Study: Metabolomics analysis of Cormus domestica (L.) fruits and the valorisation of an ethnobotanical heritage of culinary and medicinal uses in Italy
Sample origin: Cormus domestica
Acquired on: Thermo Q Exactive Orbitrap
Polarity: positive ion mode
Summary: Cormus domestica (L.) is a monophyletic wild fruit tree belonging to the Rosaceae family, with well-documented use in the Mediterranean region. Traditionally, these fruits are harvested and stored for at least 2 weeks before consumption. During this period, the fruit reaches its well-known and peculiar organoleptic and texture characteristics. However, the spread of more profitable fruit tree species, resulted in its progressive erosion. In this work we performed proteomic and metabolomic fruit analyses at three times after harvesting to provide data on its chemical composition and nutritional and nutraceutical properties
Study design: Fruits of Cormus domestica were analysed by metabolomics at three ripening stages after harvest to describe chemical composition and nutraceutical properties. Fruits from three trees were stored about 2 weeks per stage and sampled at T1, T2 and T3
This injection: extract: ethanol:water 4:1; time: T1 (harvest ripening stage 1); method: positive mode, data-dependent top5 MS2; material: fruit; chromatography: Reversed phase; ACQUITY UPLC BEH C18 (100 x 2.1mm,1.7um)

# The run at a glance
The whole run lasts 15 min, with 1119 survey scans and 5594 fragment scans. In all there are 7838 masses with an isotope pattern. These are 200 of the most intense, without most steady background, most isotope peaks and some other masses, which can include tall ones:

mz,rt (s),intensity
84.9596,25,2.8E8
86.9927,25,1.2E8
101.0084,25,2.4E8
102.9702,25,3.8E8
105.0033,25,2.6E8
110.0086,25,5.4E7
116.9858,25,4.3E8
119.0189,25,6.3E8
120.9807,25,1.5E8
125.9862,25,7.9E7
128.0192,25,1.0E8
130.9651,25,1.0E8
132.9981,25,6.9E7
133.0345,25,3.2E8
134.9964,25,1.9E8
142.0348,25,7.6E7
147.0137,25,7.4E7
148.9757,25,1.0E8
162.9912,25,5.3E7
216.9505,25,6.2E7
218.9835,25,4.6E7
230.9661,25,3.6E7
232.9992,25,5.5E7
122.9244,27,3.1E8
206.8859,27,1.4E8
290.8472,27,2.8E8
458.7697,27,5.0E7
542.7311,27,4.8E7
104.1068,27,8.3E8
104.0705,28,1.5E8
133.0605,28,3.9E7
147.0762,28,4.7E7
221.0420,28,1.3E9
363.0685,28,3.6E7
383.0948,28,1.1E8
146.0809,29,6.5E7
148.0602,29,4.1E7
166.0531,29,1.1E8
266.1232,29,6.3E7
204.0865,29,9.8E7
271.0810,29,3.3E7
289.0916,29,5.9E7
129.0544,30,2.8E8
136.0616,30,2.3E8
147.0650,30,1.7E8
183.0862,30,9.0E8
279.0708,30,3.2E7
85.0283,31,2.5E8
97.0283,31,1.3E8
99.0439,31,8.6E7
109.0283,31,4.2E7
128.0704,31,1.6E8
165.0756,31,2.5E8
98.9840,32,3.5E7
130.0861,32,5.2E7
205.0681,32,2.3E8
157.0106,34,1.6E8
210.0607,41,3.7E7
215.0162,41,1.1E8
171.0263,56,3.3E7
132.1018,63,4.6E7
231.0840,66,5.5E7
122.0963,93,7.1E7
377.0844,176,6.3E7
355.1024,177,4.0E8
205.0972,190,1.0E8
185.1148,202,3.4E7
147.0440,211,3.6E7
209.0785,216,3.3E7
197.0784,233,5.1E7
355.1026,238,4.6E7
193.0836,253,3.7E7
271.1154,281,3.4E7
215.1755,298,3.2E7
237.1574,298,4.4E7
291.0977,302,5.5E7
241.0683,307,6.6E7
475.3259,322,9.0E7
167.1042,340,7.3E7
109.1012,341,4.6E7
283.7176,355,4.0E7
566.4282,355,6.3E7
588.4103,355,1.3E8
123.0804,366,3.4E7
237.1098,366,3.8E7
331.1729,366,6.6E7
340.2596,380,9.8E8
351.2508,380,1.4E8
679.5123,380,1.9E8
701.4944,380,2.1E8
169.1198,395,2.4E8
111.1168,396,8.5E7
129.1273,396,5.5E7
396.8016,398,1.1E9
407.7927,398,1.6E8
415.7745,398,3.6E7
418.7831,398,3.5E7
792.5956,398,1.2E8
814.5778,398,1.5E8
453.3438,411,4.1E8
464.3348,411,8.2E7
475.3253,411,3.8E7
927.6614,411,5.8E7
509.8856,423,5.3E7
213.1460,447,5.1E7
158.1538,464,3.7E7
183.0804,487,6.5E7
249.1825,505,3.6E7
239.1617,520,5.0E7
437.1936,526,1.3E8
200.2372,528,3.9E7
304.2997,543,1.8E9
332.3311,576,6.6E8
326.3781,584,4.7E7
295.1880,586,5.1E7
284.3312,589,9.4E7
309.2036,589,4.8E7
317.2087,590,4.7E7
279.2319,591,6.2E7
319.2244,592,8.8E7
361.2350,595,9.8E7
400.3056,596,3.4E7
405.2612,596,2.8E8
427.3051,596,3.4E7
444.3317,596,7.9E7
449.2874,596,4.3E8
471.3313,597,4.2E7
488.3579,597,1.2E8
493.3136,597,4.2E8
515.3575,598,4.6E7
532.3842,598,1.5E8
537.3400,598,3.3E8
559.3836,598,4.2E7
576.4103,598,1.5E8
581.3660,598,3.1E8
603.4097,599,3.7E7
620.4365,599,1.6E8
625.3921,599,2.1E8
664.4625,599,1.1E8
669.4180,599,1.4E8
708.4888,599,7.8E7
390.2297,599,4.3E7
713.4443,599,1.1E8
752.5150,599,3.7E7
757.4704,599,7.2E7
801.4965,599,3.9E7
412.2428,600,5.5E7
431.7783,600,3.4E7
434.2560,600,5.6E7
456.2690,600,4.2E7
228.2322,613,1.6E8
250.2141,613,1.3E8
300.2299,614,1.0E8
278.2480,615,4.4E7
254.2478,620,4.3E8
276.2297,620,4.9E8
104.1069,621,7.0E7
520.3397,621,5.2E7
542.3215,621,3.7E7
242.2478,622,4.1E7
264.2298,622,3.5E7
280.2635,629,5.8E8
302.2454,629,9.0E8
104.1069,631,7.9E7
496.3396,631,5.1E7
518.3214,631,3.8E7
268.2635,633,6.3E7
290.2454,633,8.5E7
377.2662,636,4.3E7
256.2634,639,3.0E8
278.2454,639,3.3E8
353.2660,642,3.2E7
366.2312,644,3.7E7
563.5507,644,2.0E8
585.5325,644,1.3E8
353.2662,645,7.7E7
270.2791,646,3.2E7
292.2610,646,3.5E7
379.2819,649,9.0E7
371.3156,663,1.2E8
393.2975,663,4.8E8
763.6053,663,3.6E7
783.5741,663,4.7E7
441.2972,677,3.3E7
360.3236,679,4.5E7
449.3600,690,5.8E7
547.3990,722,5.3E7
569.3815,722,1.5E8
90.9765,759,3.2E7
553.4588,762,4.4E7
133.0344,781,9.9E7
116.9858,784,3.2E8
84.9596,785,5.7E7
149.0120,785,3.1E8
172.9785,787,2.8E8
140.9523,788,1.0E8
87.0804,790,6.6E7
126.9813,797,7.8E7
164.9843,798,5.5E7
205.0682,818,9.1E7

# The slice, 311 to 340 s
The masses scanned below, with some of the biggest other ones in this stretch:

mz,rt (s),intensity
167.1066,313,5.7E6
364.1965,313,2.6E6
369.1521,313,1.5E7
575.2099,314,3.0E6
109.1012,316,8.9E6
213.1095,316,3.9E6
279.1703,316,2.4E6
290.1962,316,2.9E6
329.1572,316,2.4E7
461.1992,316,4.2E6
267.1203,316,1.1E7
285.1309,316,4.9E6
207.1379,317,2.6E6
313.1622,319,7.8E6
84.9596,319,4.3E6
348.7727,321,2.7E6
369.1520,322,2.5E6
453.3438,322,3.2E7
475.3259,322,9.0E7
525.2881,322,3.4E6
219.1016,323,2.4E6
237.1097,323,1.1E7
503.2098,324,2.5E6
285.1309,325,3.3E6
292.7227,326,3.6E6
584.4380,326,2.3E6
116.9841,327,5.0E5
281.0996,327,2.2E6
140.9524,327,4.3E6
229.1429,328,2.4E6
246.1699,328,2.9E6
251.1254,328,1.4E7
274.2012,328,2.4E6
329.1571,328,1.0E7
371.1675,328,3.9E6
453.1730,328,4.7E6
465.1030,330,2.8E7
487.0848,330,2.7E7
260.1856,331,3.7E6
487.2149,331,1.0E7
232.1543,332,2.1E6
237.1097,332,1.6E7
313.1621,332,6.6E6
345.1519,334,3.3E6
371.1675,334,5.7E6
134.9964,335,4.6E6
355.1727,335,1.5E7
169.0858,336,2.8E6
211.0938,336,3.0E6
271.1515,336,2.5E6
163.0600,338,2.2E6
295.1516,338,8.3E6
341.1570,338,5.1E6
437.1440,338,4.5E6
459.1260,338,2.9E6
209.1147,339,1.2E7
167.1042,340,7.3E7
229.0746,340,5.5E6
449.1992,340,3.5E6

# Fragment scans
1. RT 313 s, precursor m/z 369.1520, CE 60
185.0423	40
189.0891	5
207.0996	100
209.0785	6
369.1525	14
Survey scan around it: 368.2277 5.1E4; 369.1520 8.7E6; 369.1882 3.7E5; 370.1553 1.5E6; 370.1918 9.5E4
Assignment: Ion C16H26NaO8+, likely [M+Na]+ of C16H26O8; structure open. Confidence 1.00.
Assigned peaks:
369.1525 C16H26NaO8+ (precursor)
209.0785 C9H14NaO4+
207.0996 C10H16NaO3+
189.0891 C10H14NaO2+
185.0423 C6H10NaO5+

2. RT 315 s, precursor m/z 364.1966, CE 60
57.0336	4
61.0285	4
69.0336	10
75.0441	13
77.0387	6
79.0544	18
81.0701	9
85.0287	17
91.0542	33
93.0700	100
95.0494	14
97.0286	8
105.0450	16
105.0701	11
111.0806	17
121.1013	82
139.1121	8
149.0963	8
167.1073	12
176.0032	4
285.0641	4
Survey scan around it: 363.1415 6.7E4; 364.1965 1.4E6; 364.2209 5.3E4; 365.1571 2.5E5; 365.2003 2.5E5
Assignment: Elutes with scan 1, and together they fit one molecule, C16H26O8, as [M+Na]+ there and [M+NH4]+ here. [(2S,3R,4S,5S,6R)-3,4,5-trihydroxy-6-(hydroxymethyl)oxan-2-yl] (2E,6E)-8-hydroxy-2,6-dimethylocta-2,6-dienoate, C16H26O8, [M+NH4]+, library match (level 2). SMILES CC(=CCO)CCC=C(C)C(=O)OC1OC(CO)C(O)C(O)C1O Regioisomers cannot be ruled out by MS2.
Assigned peaks:
149.0963 C10H13O+
139.1121 C9H15O+
121.1013 C9H13+
111.0806 C7H11O+
105.0701 C8H9+
97.0286 C5H5O2+
95.0494 C6H7O+
93.0700 C7H9+
91.0542 C7H7+
85.0287 C4H5O2+
81.0701 C6H9+
79.0544 C6H7+
77.0387 C6H5+
75.0441 C3H7O2+
69.0336 C4H5O+
61.0285 C2H5O2+
57.0336 C3H5O+

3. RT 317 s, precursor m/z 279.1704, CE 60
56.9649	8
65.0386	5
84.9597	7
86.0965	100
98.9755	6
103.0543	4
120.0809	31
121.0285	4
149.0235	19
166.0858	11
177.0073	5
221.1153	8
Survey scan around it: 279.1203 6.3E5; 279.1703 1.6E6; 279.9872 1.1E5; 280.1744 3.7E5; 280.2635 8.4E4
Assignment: Tentatively H-Leu-Phe-OH, CC(C)CC(N)C(=O)NC(Cc1ccccc1)C(=O)O or a related isomer (C15H22N2O3, [M+H]+). Confidence 0.69.
Assigned peaks:
166.0858 C9H12NO2+
149.0235 C8H5O3+
121.0285 C7H5O2+
120.0809 C8H10N+
103.0543 C8H7+
86.0965 C5H12N+
65.0386 C5H5+
Structure candidates for C15H22N2O3 [M+H]+, most likely first:
H-Leu-Phe-OH, CC(C)CC(N)C(=O)NC(Cc1ccccc1)C(=O)O 0.49
H-Ile-Phe, CCC(C)C(N)C(=O)NC(Cc1ccccc1)C(=O)O 0.06
not listed 0.45

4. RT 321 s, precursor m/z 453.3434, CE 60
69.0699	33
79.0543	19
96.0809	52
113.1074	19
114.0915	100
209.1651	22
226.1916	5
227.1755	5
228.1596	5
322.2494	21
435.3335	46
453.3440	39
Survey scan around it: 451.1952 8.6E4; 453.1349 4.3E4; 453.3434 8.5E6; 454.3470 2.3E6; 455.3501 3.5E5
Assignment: Ion C24H45N4O4+, likely [M+H]+ of C24H44N4O4; structure open. Confidence 0.91. Likely class: Lactams.
Assigned peaks:
453.3440 C24H45N4O4+ (precursor)
435.3335 C24H43N4O3+
322.2494 C18H32N3O2+
228.1596 C12H22NO3+
227.1755 C12H23N2O2+
226.1916 C12H24N3O+
209.1651 C12H21N2O+
114.0915 C6H12NO+
113.1074 C6H13N2+
96.0809 C6H10N+
79.0543 C6H7+
69.0699 C5H9+
Structure candidates for C24H44N4O4 [M+H]+, most likely first:
O=C1CCCCCNC(=O)CCCCCNC(=O)CCCCCNC(=O)CCCCCN1 0.62
not listed 0.38

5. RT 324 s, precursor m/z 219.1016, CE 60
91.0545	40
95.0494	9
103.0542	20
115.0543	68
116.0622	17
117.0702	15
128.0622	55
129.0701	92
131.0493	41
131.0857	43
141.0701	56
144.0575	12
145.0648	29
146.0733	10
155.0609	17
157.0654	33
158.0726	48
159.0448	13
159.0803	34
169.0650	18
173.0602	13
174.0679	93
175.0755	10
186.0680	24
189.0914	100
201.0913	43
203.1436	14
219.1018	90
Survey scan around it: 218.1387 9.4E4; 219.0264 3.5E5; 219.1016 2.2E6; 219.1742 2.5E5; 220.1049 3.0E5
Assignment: Ion formula C13H15O3+; adduct and structure open. Confidence 1.00.
Assigned peaks:
219.1018 C13H15O3+ (precursor)
201.0913 C13H13O2+
189.0914 C12H13O2+
186.0680 C12H10O2+•
175.0755 C11H11O2+
174.0679 C11H10O2+•
173.0602 C11H9O2+
169.0650 C12H9O+
159.0803 C11H11O+
159.0448 C10H7O2+
158.0726 C11H10O+•
157.0654 C11H9O+
145.0648 C10H9O+
144.0575 C10H8O+•
141.0701 C11H9+
131.0857 C10H11+
131.0493 C9H7O+
129.0701 C10H9+
128.0622 C10H8+•
117.0702 C9H9+
116.0622 C9H8+•
115.0543 C9H7+
103.0542 C8H7+
95.0494 C6H7O+
91.0545 C7H7+

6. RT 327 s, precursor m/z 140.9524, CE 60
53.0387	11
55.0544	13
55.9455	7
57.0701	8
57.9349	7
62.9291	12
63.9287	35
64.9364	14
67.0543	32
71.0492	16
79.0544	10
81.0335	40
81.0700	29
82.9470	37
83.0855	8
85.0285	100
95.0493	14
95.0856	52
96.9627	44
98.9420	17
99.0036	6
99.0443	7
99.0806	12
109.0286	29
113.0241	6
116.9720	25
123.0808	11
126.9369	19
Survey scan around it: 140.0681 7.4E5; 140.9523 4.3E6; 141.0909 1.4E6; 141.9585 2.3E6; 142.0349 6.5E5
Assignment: Precursor loses C2H2O to 98.9420, CO2 to 96.9627. No confident formula. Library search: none.

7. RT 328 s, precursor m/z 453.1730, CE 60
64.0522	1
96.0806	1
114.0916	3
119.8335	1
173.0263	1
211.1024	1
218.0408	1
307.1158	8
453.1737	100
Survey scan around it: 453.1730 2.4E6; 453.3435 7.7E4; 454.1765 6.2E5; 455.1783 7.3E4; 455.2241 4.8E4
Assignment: Tentative composition C20H30NaO10+. This scan alone may not settle the call. Confidence 0.72.
Assigned peaks:
453.1737 C20H30NaO10+ (precursor)
307.1158 C14H20NaO6+

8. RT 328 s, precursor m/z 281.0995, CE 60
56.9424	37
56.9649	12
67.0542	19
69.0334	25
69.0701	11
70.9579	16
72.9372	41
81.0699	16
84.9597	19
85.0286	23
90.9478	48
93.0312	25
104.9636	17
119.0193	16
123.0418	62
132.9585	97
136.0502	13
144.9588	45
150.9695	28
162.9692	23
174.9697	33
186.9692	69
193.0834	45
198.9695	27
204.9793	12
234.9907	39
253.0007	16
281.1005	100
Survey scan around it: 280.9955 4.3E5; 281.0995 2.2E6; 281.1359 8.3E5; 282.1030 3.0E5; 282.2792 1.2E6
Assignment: Ion C12H18NaO6+, likely [M+Na]+ of C12H18O6; structure open. Much of the strong signal is not assigned to this ion.

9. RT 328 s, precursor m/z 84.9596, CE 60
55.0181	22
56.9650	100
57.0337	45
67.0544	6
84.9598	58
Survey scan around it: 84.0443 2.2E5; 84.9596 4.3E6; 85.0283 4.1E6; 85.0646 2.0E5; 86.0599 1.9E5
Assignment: Likely inorganic or metal-containing ion. Confidence 0.80. The spectrum may be mixed.

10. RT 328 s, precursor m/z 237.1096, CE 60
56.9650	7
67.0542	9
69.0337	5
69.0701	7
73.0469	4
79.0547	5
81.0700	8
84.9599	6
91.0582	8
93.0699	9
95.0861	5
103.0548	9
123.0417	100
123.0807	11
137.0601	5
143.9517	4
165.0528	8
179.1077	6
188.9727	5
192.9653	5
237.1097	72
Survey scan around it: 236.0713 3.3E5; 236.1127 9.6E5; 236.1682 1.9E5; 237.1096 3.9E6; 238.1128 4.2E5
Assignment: Ion C11H18NaO4+, likely [M+Na]+ of C11H18O4; structure open. Confidence 0.77.
Assigned peaks:
237.1097 C11H18NaO4+ (precursor)
179.1077 C11H15O2+
165.0528 C7H10NaO3+
137.0601 C8H9O2+
123.0807 C8H11O+
123.0417 C5H8NaO2+
103.0548 C8H7+
95.0861 C7H11+
93.0699 C7H9+
81.0700 C6H9+
79.0547 C6H7+
69.0701 C5H9+
69.0337 C4H5O+
67.0542 C5H7+

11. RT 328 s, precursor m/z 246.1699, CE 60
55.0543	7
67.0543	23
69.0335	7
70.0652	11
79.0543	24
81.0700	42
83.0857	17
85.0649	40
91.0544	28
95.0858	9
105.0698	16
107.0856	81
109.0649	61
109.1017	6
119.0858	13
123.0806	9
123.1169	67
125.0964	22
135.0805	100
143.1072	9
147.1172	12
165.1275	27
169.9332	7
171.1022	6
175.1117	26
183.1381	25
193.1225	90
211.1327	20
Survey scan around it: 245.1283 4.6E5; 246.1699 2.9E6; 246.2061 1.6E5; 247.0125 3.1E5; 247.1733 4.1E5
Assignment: Ion formula C12H24NO4+; adduct and structure open. Confidence 1.00.
Assigned peaks:
211.1327 C12H19O3+
193.1225 C12H17O2+
183.1381 C11H19O2+
175.1117 C12H15O+
171.1022 C9H15O3+
165.1275 C11H17O+
147.1172 C11H15+
143.1072 C8H15O2+
135.0805 C9H11O+
125.0964 C8H13O+
123.1169 C9H15+
123.0806 C8H11O+
119.0858 C9H11+
109.1017 C8H13+
109.0649 C7H9O+
107.0856 C8H11+
105.0698 C8H9+
95.0858 C7H11+
91.0544 C7H7+
85.0649 C5H9O+
83.0857 C6H11+
81.0700 C6H9+
79.0543 C6H7+
69.0335 C4H5O+
67.0543 C5H7+
55.0543 C4H7+

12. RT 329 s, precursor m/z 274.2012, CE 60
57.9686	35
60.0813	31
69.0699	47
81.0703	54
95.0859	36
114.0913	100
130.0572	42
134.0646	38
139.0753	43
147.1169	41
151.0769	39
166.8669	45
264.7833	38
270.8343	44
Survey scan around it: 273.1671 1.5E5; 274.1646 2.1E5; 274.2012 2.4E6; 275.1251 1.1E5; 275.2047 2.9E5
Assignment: Tentative composition C14H28NO4+. Confidence 0.59.
Assigned peaks:
147.1169 C11H15+
139.0753 C8H11O2+
114.0913 C6H12NO+
95.0859 C7H11+
81.0703 C6H9+
69.0699 C5H9+
60.0813 C3H10N+

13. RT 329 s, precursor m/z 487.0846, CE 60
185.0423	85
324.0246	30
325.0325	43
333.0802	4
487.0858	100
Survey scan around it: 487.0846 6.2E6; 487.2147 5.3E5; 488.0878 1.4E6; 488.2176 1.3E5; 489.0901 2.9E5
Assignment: Tentatively Hyperoside, O=c1c(OC2OC(CO)C(O)C(O)C2O)c(-c2ccc(O)c(O)c2)oc2cc(O)cc(O)c12 or a related isomer (C21H20O12, [M+Na]+). Confidence 0.65. Likely class: Flavonoids.
Assigned peaks:
487.0858 C21H20NaO12+ (precursor)
325.0325 C15H10NaO7+
324.0246 C15H9NaO7+•
185.0423 C6H10NaO5+

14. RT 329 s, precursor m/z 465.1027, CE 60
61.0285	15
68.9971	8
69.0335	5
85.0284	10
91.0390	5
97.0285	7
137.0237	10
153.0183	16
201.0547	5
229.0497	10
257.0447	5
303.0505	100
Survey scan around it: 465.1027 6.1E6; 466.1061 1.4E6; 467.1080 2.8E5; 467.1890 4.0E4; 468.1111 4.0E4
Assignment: Appears at about the same time as scan 13, and the two masses fit one molecule, C21H20O12, as [M+Na]+ there and [M+H]+ here. [M+H]+, C21H20O12, O=c1c(OC2OC(CO)C(O)C(O)C2O)c(-c2ccc(O)c(O)c2)oc2cc(O)cc(O)c12, Hyperoside [level 2] A positional isomer or stereoisomer could give the same spectrum. Compound class: Flavonoids.
Assigned peaks:
303.0505 C15H11O7+
257.0447 C14H9O5+
229.0497 C13H9O4+
201.0547 C12H9O3+
153.0183 C7H5O4+
137.0237 C7H5O3+
97.0285 C5H5O2+
91.0390 C3H7O3+
85.0284 C4H5O2+
69.0335 C4H5O+
68.9971 C3HO2+
61.0285 C2H5O2+

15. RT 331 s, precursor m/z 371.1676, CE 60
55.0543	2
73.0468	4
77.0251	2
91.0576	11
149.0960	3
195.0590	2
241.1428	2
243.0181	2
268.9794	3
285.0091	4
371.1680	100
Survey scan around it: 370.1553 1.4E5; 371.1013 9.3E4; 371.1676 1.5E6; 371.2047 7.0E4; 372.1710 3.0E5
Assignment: Tentative composition C16H28NaO8+. This scan alone may not settle the call.

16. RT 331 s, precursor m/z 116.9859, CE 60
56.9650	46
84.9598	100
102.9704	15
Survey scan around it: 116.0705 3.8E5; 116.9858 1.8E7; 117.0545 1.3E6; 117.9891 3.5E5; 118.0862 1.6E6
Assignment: Likely inorganic or metal-containing ion. Confidence 0.80.

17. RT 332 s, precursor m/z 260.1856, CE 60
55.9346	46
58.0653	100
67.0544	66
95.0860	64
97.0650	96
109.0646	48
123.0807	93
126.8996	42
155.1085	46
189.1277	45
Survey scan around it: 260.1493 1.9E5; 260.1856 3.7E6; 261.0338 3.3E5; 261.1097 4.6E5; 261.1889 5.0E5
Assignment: Tentative composition C13H26NO4+. Confidence 0.86.
Assigned peaks:
189.1277 C13H17O+
123.0807 C8H11O+
109.0646 C7H9O+
97.0650 C6H9O+
95.0860 C7H11+
67.0544 C5H7+
58.0653 C3H8N+

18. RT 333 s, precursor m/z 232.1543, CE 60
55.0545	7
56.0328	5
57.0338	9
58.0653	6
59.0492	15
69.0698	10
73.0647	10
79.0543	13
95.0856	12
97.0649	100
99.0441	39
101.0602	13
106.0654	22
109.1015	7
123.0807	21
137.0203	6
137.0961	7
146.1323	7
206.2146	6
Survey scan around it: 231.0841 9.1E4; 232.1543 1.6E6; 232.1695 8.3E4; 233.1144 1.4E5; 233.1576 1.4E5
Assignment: Elutes with scan 10, and together they fit one molecule, C11H18O4, as [M+Na]+ there and [M+NH4]+ here. The ion is then C11H22NO4+.
Assigned peaks:
137.0961 C9H13O+
123.0807 C8H11O+
109.1015 C8H13+
101.0602 C5H9O2+
99.0441 C5H7O2+
97.0649 C6H9O+
95.0856 C7H11+
79.0543 C6H7+
73.0647 C4H9O+
69.0698 C5H9+
59.0492 C3H7O+
57.0338 C3H5O+
55.0545 C4H7+

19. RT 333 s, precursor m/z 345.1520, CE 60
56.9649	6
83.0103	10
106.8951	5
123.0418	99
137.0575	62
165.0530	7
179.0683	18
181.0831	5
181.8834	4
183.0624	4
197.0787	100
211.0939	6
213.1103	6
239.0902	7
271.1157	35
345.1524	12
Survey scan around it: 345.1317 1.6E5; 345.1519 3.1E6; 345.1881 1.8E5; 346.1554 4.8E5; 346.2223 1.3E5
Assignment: Ion C14H26NaO8+, likely [M+Na]+ of C14H26O8; structure open. Confidence 0.74.
Assigned peaks:
345.1524 C14H26NaO8+ (precursor)
271.1157 C11H20NaO6+
239.0902 C10H16NaO5+
213.1103 C9H18NaO4+
211.0939 C9H16NaO4+
197.0787 C8H14NaO4+
183.0624 C7H12NaO4+
181.0831 C8H14NaO3+
179.0683 C8H12NaO3+
165.0530 C7H10NaO3+
137.0575 C6H10NaO2+
123.0418 C5H8NaO2+
83.0103 C2H4NaO2+

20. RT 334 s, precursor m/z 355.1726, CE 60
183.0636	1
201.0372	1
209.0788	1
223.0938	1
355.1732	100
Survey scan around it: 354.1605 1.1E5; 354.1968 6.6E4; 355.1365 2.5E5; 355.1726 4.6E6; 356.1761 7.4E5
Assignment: Ion C16H28NaO7+, likely [M+Na]+ of C16H28O7; structure open. Confidence 0.89.
Assigned peaks:
355.1732 C16H28NaO7+ (precursor)
223.0938 C10H16NaO4+
209.0788 C9H14NaO4+
201.0372 C6H10NaO6+
183.0636 C7H12NaO4+
Structure candidates for C16H28O7 [M+Na]+, most likely first:
CC(C)=CCC(O)C(C)=CCOC1OC(CO)C(O)C(O)C1O 0.06
C=CC(C)(O)CCC=C(C)COC1OC(CO)C(O)C(O)C1O 0.04
not listed 0.90

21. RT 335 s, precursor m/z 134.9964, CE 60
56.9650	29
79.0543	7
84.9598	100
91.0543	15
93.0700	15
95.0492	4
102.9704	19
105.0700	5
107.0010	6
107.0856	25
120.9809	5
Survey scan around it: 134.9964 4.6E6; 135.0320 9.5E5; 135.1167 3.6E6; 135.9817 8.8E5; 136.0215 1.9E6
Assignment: Reads as calcium adduct ion (CaC2H7O4+). Confidence 0.78. The spectrum may be mixed.

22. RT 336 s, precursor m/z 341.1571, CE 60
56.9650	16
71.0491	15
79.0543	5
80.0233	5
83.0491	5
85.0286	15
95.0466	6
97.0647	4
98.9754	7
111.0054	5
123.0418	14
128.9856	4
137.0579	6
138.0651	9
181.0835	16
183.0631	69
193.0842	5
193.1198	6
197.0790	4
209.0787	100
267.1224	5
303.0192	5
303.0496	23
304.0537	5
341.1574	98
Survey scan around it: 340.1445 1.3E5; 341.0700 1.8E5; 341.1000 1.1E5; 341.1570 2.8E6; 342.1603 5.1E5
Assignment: Ion C15H26NaO7+, likely [M+Na]+ of C15H26O7; structure open. Confidence 0.76.
Assigned peaks:
341.1574 C15H26NaO7+ (precursor)
267.1224 C14H19O5+
209.0787 C9H14NaO4+
197.0790 C8H14NaO4+
193.1198 C10H18NaO2+
193.0842 C9H14NaO3+
183.0631 C7H12NaO4+
181.0835 C8H14NaO3+
137.0579 C6H10NaO2+
123.0418 C5H8NaO2+
111.0054 C3H4NaO3+
97.0647 C6H9O+
95.0466 C4H8NaO+
85.0286 C4H5O2+
83.0491 C5H7O+
79.0543 C6H7+
71.0491 C4H7O+

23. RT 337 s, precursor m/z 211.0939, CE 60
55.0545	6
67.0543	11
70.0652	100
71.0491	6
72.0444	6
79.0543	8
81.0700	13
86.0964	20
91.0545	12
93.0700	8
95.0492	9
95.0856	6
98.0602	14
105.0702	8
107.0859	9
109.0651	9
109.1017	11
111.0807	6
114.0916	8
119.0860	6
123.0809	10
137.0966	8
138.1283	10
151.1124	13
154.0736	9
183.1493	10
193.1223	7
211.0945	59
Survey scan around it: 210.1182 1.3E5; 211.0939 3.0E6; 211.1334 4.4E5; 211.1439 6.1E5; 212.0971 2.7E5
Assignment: Low-mass fragments fit 111.0807 C7H11O+, 109.1017 C8H13+, 95.0856 C7H11+, 81.0700 C6H9+, 72.0444 C3H6NO+, 71.0491 C4H7O+, 70.0652 C4H8N+, 67.0543 C5H7+, 55.0545 C4H7+. Possible markers: 70.0652 (proline immonium). No confident formula. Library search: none.

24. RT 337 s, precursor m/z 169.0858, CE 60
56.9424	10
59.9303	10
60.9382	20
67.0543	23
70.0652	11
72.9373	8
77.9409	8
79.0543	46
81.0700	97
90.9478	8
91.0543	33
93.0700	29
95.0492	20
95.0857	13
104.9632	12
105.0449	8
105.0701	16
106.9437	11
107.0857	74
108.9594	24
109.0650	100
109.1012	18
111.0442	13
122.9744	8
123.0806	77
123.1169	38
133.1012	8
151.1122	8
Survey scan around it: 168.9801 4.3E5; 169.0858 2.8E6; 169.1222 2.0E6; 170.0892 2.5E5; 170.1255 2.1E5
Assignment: Precursor loses CH2O2 to 123.0806, C2H4O2 to 109.0650. Low-mass fragments fit 123.0806 C8H11O+, 111.0442 C6H7O2+, 109.1012 C8H13+, 109.0650 C7H9O+, 107.0857 C8H11+, 105.0701 C8H9+, 95.0857 C7H11+, 95.0492 C6H7O+, 93.0700 C7H9+, 91.0543 C7H7+, 81.0700 C6H9+, 79.0543 C6H7+, 67.0543 C5H7+. Possible markers: 91.0543 (benzyl or tropylium). No confident formula. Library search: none. The spectrum may be mixed.

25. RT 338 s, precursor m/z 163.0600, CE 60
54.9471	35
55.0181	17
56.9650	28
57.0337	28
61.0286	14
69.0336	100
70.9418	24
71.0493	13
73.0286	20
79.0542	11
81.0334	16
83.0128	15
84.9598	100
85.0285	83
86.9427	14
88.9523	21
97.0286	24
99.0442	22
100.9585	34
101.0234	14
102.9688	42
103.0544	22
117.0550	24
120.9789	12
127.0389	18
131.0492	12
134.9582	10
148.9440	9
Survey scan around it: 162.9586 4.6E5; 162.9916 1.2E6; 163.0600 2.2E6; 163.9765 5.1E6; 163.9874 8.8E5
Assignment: Ion formula C6H11O5+; adduct and structure open. Confidence 1.00.
Assigned peaks:
127.0389 C6H7O3+
117.0550 C5H9O3+
101.0234 C4H5O3+
99.0442 C5H7O2+
97.0286 C5H5O2+
85.0285 C4H5O2+
83.0128 C4H3O2+
81.0334 C5H5O+
73.0286 C3H5O2+
71.0493 C4H7O+
69.0336 C4H5O+
61.0286 C2H5O2+
57.0337 C3H5O+
55.0181 C3H3O+

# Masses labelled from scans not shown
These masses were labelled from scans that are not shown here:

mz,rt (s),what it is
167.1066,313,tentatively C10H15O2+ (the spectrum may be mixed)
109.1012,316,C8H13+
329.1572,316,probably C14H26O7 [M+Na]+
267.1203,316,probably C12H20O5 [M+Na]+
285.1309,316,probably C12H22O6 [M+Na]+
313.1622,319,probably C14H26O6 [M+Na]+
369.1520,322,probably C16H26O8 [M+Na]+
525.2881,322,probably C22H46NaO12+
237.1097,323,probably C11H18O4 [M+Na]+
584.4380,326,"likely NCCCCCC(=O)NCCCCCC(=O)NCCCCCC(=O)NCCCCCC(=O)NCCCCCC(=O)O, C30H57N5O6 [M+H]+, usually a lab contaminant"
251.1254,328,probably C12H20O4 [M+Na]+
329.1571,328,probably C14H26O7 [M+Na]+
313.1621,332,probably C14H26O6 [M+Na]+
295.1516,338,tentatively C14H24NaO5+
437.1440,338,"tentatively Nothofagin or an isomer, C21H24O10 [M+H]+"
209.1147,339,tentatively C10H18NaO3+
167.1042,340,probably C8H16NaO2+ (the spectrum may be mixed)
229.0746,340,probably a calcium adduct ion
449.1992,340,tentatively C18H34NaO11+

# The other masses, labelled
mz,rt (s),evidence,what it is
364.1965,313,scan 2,"putatively [(2S,3R,4S,5S,6R)-3,4,5-trihydroxy-6-(hydroxymethyl)oxan-2-yl] (2E,6E)-8-hydroxy-2,6-dimethylocta-2,6-dienoate or an isomer, C16H26O8 [M+NH4]+"
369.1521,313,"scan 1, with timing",probably [M+Na]+ of the molecule that gives 364.1965 (C16H26O8)
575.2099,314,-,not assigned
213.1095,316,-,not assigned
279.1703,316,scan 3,"tentatively H-Leu-Phe-OH or an isomer, C15H22N2O3 [M+H]+"
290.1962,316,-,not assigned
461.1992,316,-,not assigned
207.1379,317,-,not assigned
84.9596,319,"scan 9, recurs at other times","probably an inorganic or metal-containing ion (perhaps background, or a peak's tail)"
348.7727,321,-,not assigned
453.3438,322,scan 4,probably C24H44N4O4 [M+H]+
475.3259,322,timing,probably [M+Na]+ of the molecule that gives 453.3438 (C24H44N4O4)
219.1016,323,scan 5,C13H15O3+
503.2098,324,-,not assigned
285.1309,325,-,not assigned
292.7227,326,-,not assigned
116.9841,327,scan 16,probably an inorganic or metal-containing ion
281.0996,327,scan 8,probably C12H18O6 [M+Na]+ (the spectrum may be mixed)
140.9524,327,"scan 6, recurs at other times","not assigned (perhaps background, or a peak's tail)"
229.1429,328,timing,probably [M+H]+ of the molecule that gives 251.1254 (C12H20O4)
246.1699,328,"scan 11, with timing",probably [M+NH4]+ of the molecule that gives 251.1254 (C12H20O4)
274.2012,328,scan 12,tentatively C14H28NO4+
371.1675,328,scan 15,tentatively C16H28NaO8+
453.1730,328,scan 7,tentatively C20H30NaO10+
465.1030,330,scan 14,"putatively Hyperoside or an isomer, C21H20O12 [M+H]+"
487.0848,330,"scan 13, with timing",probably [M+Na]+ of the molecule that gives 465.1030 (putatively Hyperoside or an isomer)
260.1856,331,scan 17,tentatively C13H26NO4+
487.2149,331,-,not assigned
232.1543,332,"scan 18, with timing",probably [M+NH4]+ of the molecule that gives 237.1097 (C11H18O4)
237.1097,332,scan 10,probably C11H18O4 [M+Na]+
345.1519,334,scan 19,probably C14H26O8 [M+Na]+
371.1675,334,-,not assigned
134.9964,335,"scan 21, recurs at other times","probably a calcium adduct ion (perhaps background, or a peak's tail)"
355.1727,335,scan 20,probably C16H28O7 [M+Na]+
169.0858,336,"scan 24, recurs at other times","not assigned (perhaps background, or a peak's tail)"
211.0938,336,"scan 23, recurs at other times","not assigned (perhaps background, or a peak's tail)"
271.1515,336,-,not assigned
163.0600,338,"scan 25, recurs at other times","C6H11O5+ (perhaps background, or a peak's tail)"
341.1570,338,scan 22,probably C15H26O7 [M+Na]+
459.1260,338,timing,probably [M+Na]+ of the molecule that gives 437.1440 (tentatively Nothofagin or an isomer)

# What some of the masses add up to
- At 313 s, 2 masses probably come from one molecule, putatively [(2S,3R,4S,5S,6R)-3,4,5-trihydroxy-6-(hydroxymethyl)oxan-2-yl] (2E,6E)-8-hydroxy-2,6-dimethylocta-2,6-dienoate or an isomer (C16H26O8): 364.1965 [M+NH4]+ and 369.1521 [M+Na]+.
- At 322 s, 2 masses probably come from one molecule, C24H44N4O4: 453.3438 [M+H]+ and 475.3259 [M+Na]+.
- At 328 s, 3 masses probably come from one molecule, C12H20O4: 251.1254 [M+Na]+, 229.1429 [M+H]+ and 246.1699 [M+NH4]+.
- At 330 s, 2 masses probably come from one molecule, putatively Hyperoside or an isomer (C21H20O12): 465.1030 [M+H]+ and 487.0848 [M+Na]+.
- At 332 s, 2 masses probably come from one molecule, C11H18O4: 237.1097 [M+Na]+ and 232.1543 [M+NH4]+.
- At 338 s, 2 masses probably come from one molecule, tentatively Nothofagin or an isomer (C21H24O10): 437.1440 [M+H]+ and 459.1260 [M+Na]+.